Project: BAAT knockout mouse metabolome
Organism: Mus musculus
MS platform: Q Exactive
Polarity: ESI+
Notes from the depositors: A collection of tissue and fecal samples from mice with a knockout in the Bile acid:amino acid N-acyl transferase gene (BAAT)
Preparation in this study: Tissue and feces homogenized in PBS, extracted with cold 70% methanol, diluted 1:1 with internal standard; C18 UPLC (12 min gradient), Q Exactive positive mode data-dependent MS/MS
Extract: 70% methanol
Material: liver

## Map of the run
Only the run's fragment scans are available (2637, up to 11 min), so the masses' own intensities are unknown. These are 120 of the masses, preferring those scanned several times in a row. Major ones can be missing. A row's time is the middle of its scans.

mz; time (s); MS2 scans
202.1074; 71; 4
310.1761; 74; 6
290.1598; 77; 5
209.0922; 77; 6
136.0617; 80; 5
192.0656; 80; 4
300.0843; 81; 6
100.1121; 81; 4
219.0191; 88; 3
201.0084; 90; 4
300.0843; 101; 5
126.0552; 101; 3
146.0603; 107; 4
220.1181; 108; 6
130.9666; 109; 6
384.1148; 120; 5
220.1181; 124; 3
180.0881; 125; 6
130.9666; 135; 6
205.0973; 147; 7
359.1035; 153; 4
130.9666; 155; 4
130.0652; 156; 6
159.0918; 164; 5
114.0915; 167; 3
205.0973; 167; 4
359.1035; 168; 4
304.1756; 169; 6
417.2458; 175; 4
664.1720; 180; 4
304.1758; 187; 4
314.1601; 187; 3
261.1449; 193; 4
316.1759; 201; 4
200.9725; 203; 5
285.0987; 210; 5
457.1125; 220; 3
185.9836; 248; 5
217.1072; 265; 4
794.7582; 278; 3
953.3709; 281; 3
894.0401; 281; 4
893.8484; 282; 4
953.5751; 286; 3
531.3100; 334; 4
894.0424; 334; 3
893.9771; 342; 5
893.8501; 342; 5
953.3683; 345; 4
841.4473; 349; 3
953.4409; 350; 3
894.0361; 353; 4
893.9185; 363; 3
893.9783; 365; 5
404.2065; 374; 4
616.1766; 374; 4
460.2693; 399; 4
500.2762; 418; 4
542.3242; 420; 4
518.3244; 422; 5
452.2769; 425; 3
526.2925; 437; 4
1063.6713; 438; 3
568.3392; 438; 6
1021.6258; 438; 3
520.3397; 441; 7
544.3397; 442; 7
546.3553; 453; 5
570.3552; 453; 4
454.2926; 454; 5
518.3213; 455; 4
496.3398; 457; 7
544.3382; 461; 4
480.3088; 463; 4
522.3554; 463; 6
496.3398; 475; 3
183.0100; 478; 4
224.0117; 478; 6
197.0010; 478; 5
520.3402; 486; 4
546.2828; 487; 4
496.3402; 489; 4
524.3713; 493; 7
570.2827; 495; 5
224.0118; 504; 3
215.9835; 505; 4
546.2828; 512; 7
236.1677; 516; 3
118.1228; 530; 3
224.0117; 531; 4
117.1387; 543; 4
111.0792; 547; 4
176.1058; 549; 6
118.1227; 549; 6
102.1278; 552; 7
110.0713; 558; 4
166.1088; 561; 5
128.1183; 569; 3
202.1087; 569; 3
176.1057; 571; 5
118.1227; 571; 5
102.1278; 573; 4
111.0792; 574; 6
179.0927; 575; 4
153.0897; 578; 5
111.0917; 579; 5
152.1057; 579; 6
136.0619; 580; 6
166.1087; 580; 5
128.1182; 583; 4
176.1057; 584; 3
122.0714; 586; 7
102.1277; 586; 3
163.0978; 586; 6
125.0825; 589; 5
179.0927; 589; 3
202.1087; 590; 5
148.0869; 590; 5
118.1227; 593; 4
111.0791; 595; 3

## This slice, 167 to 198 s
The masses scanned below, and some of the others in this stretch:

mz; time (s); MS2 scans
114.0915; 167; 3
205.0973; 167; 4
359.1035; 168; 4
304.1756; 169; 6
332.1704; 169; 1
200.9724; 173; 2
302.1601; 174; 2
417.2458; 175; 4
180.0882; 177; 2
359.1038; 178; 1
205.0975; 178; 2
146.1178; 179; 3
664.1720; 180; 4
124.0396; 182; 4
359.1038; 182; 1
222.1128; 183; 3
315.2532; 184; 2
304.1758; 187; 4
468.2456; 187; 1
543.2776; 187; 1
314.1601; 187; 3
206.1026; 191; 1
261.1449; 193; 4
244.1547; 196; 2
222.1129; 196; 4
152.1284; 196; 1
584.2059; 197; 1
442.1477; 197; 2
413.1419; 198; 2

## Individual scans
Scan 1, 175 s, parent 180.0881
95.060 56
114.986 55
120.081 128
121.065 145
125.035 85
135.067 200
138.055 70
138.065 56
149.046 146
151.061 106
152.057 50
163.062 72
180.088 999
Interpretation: Composition C7H10N5O+; not identified further. (p = 0.93).
Possible structures for C7H9N5O [M+H]+ (probability): 2-amino-6-methyl-7,8-dihydro-3H-pteridin-4-one, CC1=Nc2c(nc(N)[nH]c2=O)NC1 0.06 | 2-amino-8-methyl-3,7-dihydropteridin-4-one, CN1CC=Nc2c1nc(N)[nH]c2=O 0.04 | 2-amino-6-methyl-3,5-dihydropyrimido[4,5-d]pyrimidin-4-one, CN1C=Nc2nc(N)[nH]c(=O)c2C1 0.04 | other 0.86
Peak assignments: m/z 95.060 C5H7N2+ (loss of C2H3N3O) | m/z 135.067 C6H7N4+ (loss of CH3NO) | m/z 138.065 C6H8N3O+ (loss of CH2N2) | m/z 149.046 C6H5N4O+ (loss of CH5N) | m/z 151.061 C6H7N4O+ (loss of CH3N) | m/z 152.057 C5H6N5O+ (loss of C2H4) | m/z 163.062 C7H7N4O+ (loss of NH3) | m/z 180.088 precursor

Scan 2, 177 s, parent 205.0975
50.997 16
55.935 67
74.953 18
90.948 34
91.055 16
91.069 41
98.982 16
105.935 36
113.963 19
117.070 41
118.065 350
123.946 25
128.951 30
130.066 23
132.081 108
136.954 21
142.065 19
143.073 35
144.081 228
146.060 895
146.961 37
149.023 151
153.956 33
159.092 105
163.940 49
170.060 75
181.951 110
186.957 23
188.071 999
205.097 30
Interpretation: Neutral formula C11H12N2O2 ([M+H]+); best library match Tryptophan, SMILES C(=O)(O)C(N)Cc1c[nH]c2ccccc12. The spectrum does not separate it from O=C(O)CNCc1c[nH]c2ccccc12. Class: Organoheterocyclic compounds / Indoles and derivatives.
Peak assignments: m/z 91.055 C7H7+ (loss of C4H6N2O2) | m/z 117.070 C9H9+ (loss of C2H4N2O2) | m/z 118.065 C8H8N+ (loss of C3H5NO2) | m/z 132.081 C9H10N+ (loss of C2H3NO2) | m/z 142.065 C10H8N+ (loss of CH5NO2) | m/z 144.081 C10H10N+ (loss of CH3NO2) | m/z 146.060 C9H8NO+ (loss of C2H5NO) | m/z 159.092 C10H11N2+ (loss of CH2O2) | m/z 170.060 C11H8NO+ (loss of H2O + NH3) | m/z 188.071 C11H10NO2+ (loss of NH3) | m/z 205.097 precursor

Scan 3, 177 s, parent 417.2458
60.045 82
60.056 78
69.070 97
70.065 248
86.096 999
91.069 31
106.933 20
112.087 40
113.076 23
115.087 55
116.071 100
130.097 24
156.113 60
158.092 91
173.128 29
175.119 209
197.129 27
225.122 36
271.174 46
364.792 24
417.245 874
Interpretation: C17H33N6O6+; most likely C17H32N6O6 as [M+H]+. No structure assigned. (p = 0.99). Likely class: Polypeptides.
Peak assignments: m/z 60.045 C2H6NO+ | m/z 69.070 C5H9+ | m/z 70.065 C4H8N+ | m/z 86.096 C5H12N+ | m/z 115.087 C5H11N2O+ | m/z 116.071 C5H10NO2+ | m/z 156.113 C7H14N3O+ | m/z 158.092 C6H12N3O2+ | m/z 175.119 C6H15N4O2+ | m/z 417.245 precursor

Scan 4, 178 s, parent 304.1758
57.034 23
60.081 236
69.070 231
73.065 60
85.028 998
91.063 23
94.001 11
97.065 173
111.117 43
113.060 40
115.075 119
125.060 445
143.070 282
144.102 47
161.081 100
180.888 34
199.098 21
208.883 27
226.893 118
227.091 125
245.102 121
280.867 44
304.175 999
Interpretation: Lipid: CAR 7:1;O2 (C14H25NO6, [M+H]+).
Peak assignments: m/z 60.081 C3H10N+ | m/z 69.070 C5H9+ | m/z 73.065 C4H9O+ | m/z 85.028 C4H5O2+ | m/z 97.065 C6H9O+ | m/z 111.117 C8H15+ (loss of C6H11NO6) | m/z 115.075 C6H11O2+ (loss of C8H15NO4) | m/z 125.060 C7H9O2+ (loss of C7H17NO4) | m/z 143.070 C7H11O3+ (loss of C7H15NO3) | m/z 144.102 C7H14NO2+ (loss of C7H12O4) | m/z 161.081 C7H13O4+ (loss of C7H13NO2) | m/z 227.091 C11H15O5+ | m/z 245.102 C11H17O6+ (loss of C3H9N) | m/z 304.175 precursor

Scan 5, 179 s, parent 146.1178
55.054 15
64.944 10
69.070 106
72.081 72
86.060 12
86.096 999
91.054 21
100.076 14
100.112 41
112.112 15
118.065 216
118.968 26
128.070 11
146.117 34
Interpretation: Composition C7H16NO2+; not identified further. (p = 1.00).
Peak assignments: m/z 69.070 C5H9+ (loss of C2H7NO2) | m/z 72.081 C4H10N+ (loss of C3H6O2) | m/z 86.096 C5H12N+ (loss of C2H4O2) | m/z 100.112 C6H14N+ (loss of CH2O2) | m/z 146.117 precursor

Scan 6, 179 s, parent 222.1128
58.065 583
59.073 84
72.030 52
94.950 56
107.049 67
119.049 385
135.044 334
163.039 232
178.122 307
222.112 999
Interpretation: Composition C12H16NO3+; not identified further. (p = 1.00).
Peak assignments: m/z 58.065 C3H8N+ (loss of C9H8O3) | m/z 107.049 C7H7O+ (loss of C5H9NO2) | m/z 119.049 C8H7O+ (loss of C4H9NO2) | m/z 135.044 C8H7O2+ (loss of C4H9NO) | m/z 163.039 C9H7O3+ (loss of C3H9N) | m/z 178.122 C11H16NO+ (loss of CO2) | m/z 222.112 precursor

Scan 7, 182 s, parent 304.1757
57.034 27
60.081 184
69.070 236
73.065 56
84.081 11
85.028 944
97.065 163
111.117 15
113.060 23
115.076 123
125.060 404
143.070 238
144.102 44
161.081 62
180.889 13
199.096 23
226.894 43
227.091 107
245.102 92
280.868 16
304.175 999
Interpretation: CAR 7:1;O2, C14H25NO6, [M+H]+; acylcarnitine by its class-specific fragments. The places of the oxygens and of any double bond are not determined.
Peak assignments: m/z 60.081 C3H10N+ | m/z 69.070 C5H9+ | m/z 73.065 C4H9O+ | m/z 85.028 C4H5O2+ | m/z 97.065 C6H9O+ | m/z 115.076 C6H11O2+ (loss of C8H15NO4) | m/z 125.060 C7H9O2+ (loss of C7H17NO4) | m/z 143.070 C7H11O3+ (loss of C7H15NO3) | m/z 144.102 C7H14NO2+ (loss of C7H12O4) | m/z 161.081 C7H13O4+ (loss of C7H13NO2) | m/z 227.091 C11H15O5+ | m/z 245.102 C11H17O6+ (loss of C3H9N) | m/z 304.175 precursor

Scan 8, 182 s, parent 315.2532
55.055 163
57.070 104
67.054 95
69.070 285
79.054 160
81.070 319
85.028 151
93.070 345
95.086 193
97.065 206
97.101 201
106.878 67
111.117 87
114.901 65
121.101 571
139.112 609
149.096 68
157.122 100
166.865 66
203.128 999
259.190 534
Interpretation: Level 2: Dibutyl sebacate | C18H34O4 | [M+H]+ | CCCCOC(=O)CCCCCCCCC(=O)OCCCC Stereochemistry is not determined. Compound class: Fatty Acyls.
Peak assignments: m/z 55.055 C4H7+ | m/z 57.070 C4H9+ (piece *CCCC) | m/z 67.054 C5H7+ | m/z 69.070 C5H9+ | m/z 79.054 C6H7+ | m/z 81.070 C6H9+ | m/z 93.070 C7H9+ | m/z 95.086 C7H11+ | m/z 97.065 C6H9O+ | m/z 97.101 C7H13+ | m/z 111.117 C8H15+ | m/z 121.101 C9H13+ | m/z 139.112 C9H15O+ (loss of C9H20O3) | m/z 149.096 C10H13O+ | m/z 157.122 C9H17O2+ (piece *CCCCC(=O)OCCCC) | m/z 203.128 C10H19O4+ (loss of C8H16) | m/z 259.190 C14H27O4+ (piece *OC(=O)CCCCCCCCC(=O)OCCCC)

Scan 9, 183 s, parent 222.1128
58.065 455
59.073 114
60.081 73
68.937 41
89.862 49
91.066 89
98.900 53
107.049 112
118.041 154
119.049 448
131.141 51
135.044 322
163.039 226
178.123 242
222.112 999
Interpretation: Composition C12H16NO3+; not identified further. (p = 1.00).
Peak assignments: m/z 58.065 C3H8N+ (loss of C9H8O3) | m/z 60.081 C3H10N+ (loss of C9H6O3) | m/z 107.049 C7H7O+ (loss of C5H9NO2) | m/z 118.041 C8H6O+• | m/z 119.049 C8H7O+ (loss of C4H9NO2) | m/z 135.044 C8H7O2+ (loss of C4H9NO) | m/z 163.039 C9H7O3+ (loss of C3H9N) | m/z 178.123 C11H16NO+ (loss of CO2) | m/z 222.112 precursor

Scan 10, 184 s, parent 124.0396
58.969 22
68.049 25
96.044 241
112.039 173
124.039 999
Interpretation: Composition C6H6NO2+; not identified further. (p = 0.98).
Possible structures for C6H5NO2 [M+H]+ (probability): 5-hydroxypyridine-2-carbaldehyde, O=Cc1ccc(O)cn1 0.10 | 3-hydroxypyridine-2-carbaldehyde, O=Cc1ncccc1O 0.04 | 4-oxo-1H-pyridine-2-carbaldehyde, O=Cc1cc(=O)cc[nH]1 0.04 | [1,3]dioxolo[4,5-b]pyridine, c1cnc2c(c1)OCO2 0.04 | other 0.78
Peak assignments: m/z 68.049 C4H6N+ (loss of C2O2) | m/z 96.044 C5H6NO+ (loss of CO) | m/z 124.039 precursor

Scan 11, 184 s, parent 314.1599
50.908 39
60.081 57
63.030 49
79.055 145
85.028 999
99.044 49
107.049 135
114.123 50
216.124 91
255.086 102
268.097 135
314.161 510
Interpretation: Composition C15H24NO6+; not identified further. (p = 1.00). Likely class: Fatty Acyls.
Peak assignments: m/z 60.081 C3H10N+ | m/z 79.055 C6H7+ | m/z 85.028 C4H5O2+ | m/z 99.044 C5H7O2+ | m/z 107.049 C7H7O+ | m/z 216.124 C10H18NO4+ (loss of C5H6O2) | m/z 255.086 C12H15O6+ (loss of C3H9N) | m/z 314.161 precursor

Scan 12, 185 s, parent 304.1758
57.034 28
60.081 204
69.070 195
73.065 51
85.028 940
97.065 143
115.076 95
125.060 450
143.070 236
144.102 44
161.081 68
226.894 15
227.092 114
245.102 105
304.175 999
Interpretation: CAR 7:1;O2, C14H25NO6, [M+H]+; acylcarnitine by its class-specific fragments. The places of the oxygens and of any double bond are not determined.
Peak assignments: m/z 60.081 C3H10N+ | m/z 69.070 C5H9+ | m/z 73.065 C4H9O+ | m/z 85.028 C4H5O2+ | m/z 97.065 C6H9O+ | m/z 115.076 C6H11O2+ (loss of C8H15NO4) | m/z 125.060 C7H9O2+ (loss of C7H17NO4) | m/z 143.070 C7H11O3+ (loss of C7H15NO3) | m/z 144.102 C7H14NO2+ (loss of C7H12O4) | m/z 161.081 C7H13O4+ (loss of C7H13NO2) | m/z 227.092 C11H15O5+ | m/z 245.102 C11H17O6+ (loss of C3H9N) | m/z 304.175 precursor

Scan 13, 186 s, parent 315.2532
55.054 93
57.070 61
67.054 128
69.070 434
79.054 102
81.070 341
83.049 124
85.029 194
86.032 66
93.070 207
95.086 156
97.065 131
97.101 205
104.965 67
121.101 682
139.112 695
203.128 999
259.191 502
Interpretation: Neutral formula C18H34O4 ([M+H]+); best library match Dibutyl sebacate, SMILES CCCCOC(=O)CCCCCCCCC(=O)OCCCC. Class: Lipids and lipid-like molecules > Fatty Acyls.
Peak assignments: m/z 55.054 C4H7+ | m/z 57.070 C4H9+ (piece *CCCC) | m/z 67.054 C5H7+ | m/z 69.070 C5H9+ | m/z 79.054 C6H7+ | m/z 81.070 C6H9+ | m/z 83.049 C5H7O+ | m/z 93.070 C7H9+ | m/z 95.086 C7H11+ | m/z 97.065 C6H9O+ | m/z 97.101 C7H13+ | m/z 121.101 C9H13+ | m/z 139.112 C9H15O+ (loss of C9H20O3) | m/z 203.128 C10H19O4+ (loss of C8H16) | m/z 259.191 C14H27O4+ (piece *OC(=O)CCCCCCCCC(=O)OCCCC)

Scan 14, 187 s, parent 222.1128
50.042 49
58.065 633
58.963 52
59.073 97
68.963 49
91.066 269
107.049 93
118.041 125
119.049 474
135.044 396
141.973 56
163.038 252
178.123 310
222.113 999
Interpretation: Composition C12H16NO3+; not identified further. (p = 1.00).
Peak assignments: m/z 58.065 C3H8N+ (loss of C9H8O3) | m/z 107.049 C7H7O+ (loss of C5H9NO2) | m/z 118.041 C8H6O+• | m/z 119.049 C8H7O+ (loss of C4H9NO2) | m/z 135.044 C8H7O2+ (loss of C4H9NO) | m/z 163.038 C9H7O3+ (loss of C3H9N) | m/z 178.123 C11H16NO+ (loss of CO2) | m/z 222.113 precursor

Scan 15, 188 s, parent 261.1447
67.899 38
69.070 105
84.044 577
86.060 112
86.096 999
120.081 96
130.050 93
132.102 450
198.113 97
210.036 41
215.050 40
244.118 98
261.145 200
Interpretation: Neutral formula C11H20N2O5 ([M+H]+); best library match gamma-Glutamylleucine, SMILES CC(C)CC(N=C(O)CCC(N)C(=O)O)C(=O)O. Stereochemistry is not determined.
Peak assignments: m/z 84.044 C4H6NO+ (loss of C7H15NO4) | m/z 86.060 C4H8NO+ (loss of C7H13NO4) | m/z 86.096 C5H12N+ (loss of C6H9NO5) | m/z 130.050 C5H8NO3+ (loss of C6H13NO2) | m/z 132.102 C6H14NO2+ (loss of C5H7NO3) | m/z 198.113 C10H16NO3+ (loss of CH5NO2) | m/z 244.118 C11H18NO5+ (loss of NH3) | m/z 261.145 precursor

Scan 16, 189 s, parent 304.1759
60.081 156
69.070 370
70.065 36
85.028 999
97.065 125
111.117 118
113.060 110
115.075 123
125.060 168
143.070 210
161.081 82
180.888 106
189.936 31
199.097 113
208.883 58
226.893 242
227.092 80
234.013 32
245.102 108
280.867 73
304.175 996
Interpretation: acylcarnitine; CAR 7:1;O2; C14H25NO6; [M+H]+.
Peak assignments: m/z 60.081 C3H10N+ | m/z 69.070 C5H9+ | m/z 85.028 C4H5O2+ | m/z 97.065 C6H9O+ | m/z 111.117 C8H15+ (loss of C6H11NO6) | m/z 113.060 C6H9O2+ (loss of C8H17NO4) | m/z 115.075 C6H11O2+ (loss of C8H15NO4) | m/z 125.060 C7H9O2+ (loss of C7H17NO4) | m/z 143.070 C7H11O3+ (loss of C7H15NO3) | m/z 161.081 C7H13O4+ (loss of C7H13NO2) | m/z 199.097 C10H15O4+ (loss of C4H11NO2) | m/z 227.092 C11H15O5+ | m/z 245.102 C11H17O6+ (loss of C3H9N) | m/z 304.175 precursor

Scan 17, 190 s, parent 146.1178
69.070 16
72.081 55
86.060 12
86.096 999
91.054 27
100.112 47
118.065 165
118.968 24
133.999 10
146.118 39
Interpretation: Composition C7H16NO2+; not identified further. (p = 1.00). Likely class: Carboxylic acids and derivatives.
Peak assignments: m/z 72.081 C4H10N+ (loss of C3H6O2) | m/z 86.096 C5H12N+ (loss of C2H4O2) | m/z 100.112 C6H14N+ (loss of CH2O2) | m/z 146.118 precursor

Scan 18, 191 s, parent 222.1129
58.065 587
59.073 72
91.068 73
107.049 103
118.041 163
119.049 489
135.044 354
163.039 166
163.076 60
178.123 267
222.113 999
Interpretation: Composition C12H16NO3+; not identified further. (p = 1.00).
Peak assignments: m/z 58.065 C3H8N+ (loss of C9H8O3) | m/z 107.049 C7H7O+ (loss of C5H9NO2) | m/z 118.041 C8H6O+• | m/z 119.049 C8H7O+ (loss of C4H9NO2) | m/z 135.044 C8H7O2+ (loss of C4H9NO) | m/z 163.039 C9H7O3+ (loss of C3H9N) | m/z 163.076 C10H11O2+ (loss of C2H5NO) | m/z 178.123 C11H16NO+ (loss of CO2) | m/z 222.113 precursor

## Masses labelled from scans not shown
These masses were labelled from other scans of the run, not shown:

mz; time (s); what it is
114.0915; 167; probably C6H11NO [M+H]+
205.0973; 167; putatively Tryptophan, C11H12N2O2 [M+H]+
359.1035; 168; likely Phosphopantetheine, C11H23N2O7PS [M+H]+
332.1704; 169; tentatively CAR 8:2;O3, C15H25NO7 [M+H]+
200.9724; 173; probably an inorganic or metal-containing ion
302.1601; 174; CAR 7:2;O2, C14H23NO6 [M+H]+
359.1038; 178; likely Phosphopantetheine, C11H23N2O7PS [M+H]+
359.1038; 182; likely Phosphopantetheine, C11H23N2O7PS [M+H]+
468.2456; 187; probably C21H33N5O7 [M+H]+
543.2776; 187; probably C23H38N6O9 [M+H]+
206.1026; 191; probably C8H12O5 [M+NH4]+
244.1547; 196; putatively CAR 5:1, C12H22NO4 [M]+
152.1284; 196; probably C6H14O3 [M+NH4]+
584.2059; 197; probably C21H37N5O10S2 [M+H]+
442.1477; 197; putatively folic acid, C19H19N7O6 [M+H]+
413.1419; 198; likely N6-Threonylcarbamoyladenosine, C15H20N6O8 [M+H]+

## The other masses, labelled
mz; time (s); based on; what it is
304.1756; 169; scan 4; CAR 7:1;O2, C14H25NO6 [M+H]+
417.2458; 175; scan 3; probably C17H32N6O6 [M+H]+
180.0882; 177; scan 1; C7H10N5O+
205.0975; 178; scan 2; putatively Tryptophan or an isomer, C11H12N2O2 [M+H]+
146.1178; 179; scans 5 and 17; C7H16NO2+
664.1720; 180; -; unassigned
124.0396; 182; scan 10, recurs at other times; C6H6NO2+ (perhaps background, or a peak's tail)
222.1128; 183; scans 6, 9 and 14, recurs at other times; C12H16NO3+ (perhaps background, or a peak's tail)
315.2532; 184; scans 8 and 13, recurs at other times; putatively Dibutyl sebacate, C18H34O4 [M+H]+, usually a lab contaminant (perhaps background, or a peak's tail)
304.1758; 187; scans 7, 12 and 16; CAR 7:1;O2, C14H25NO6 [M+H]+
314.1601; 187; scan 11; C15H24NO6+
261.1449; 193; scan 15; putatively gamma-Glutamylleucine or an isomer, C11H20N2O5 [M+H]+
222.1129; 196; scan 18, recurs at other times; C12H16NO3+ (perhaps background, or a peak's tail)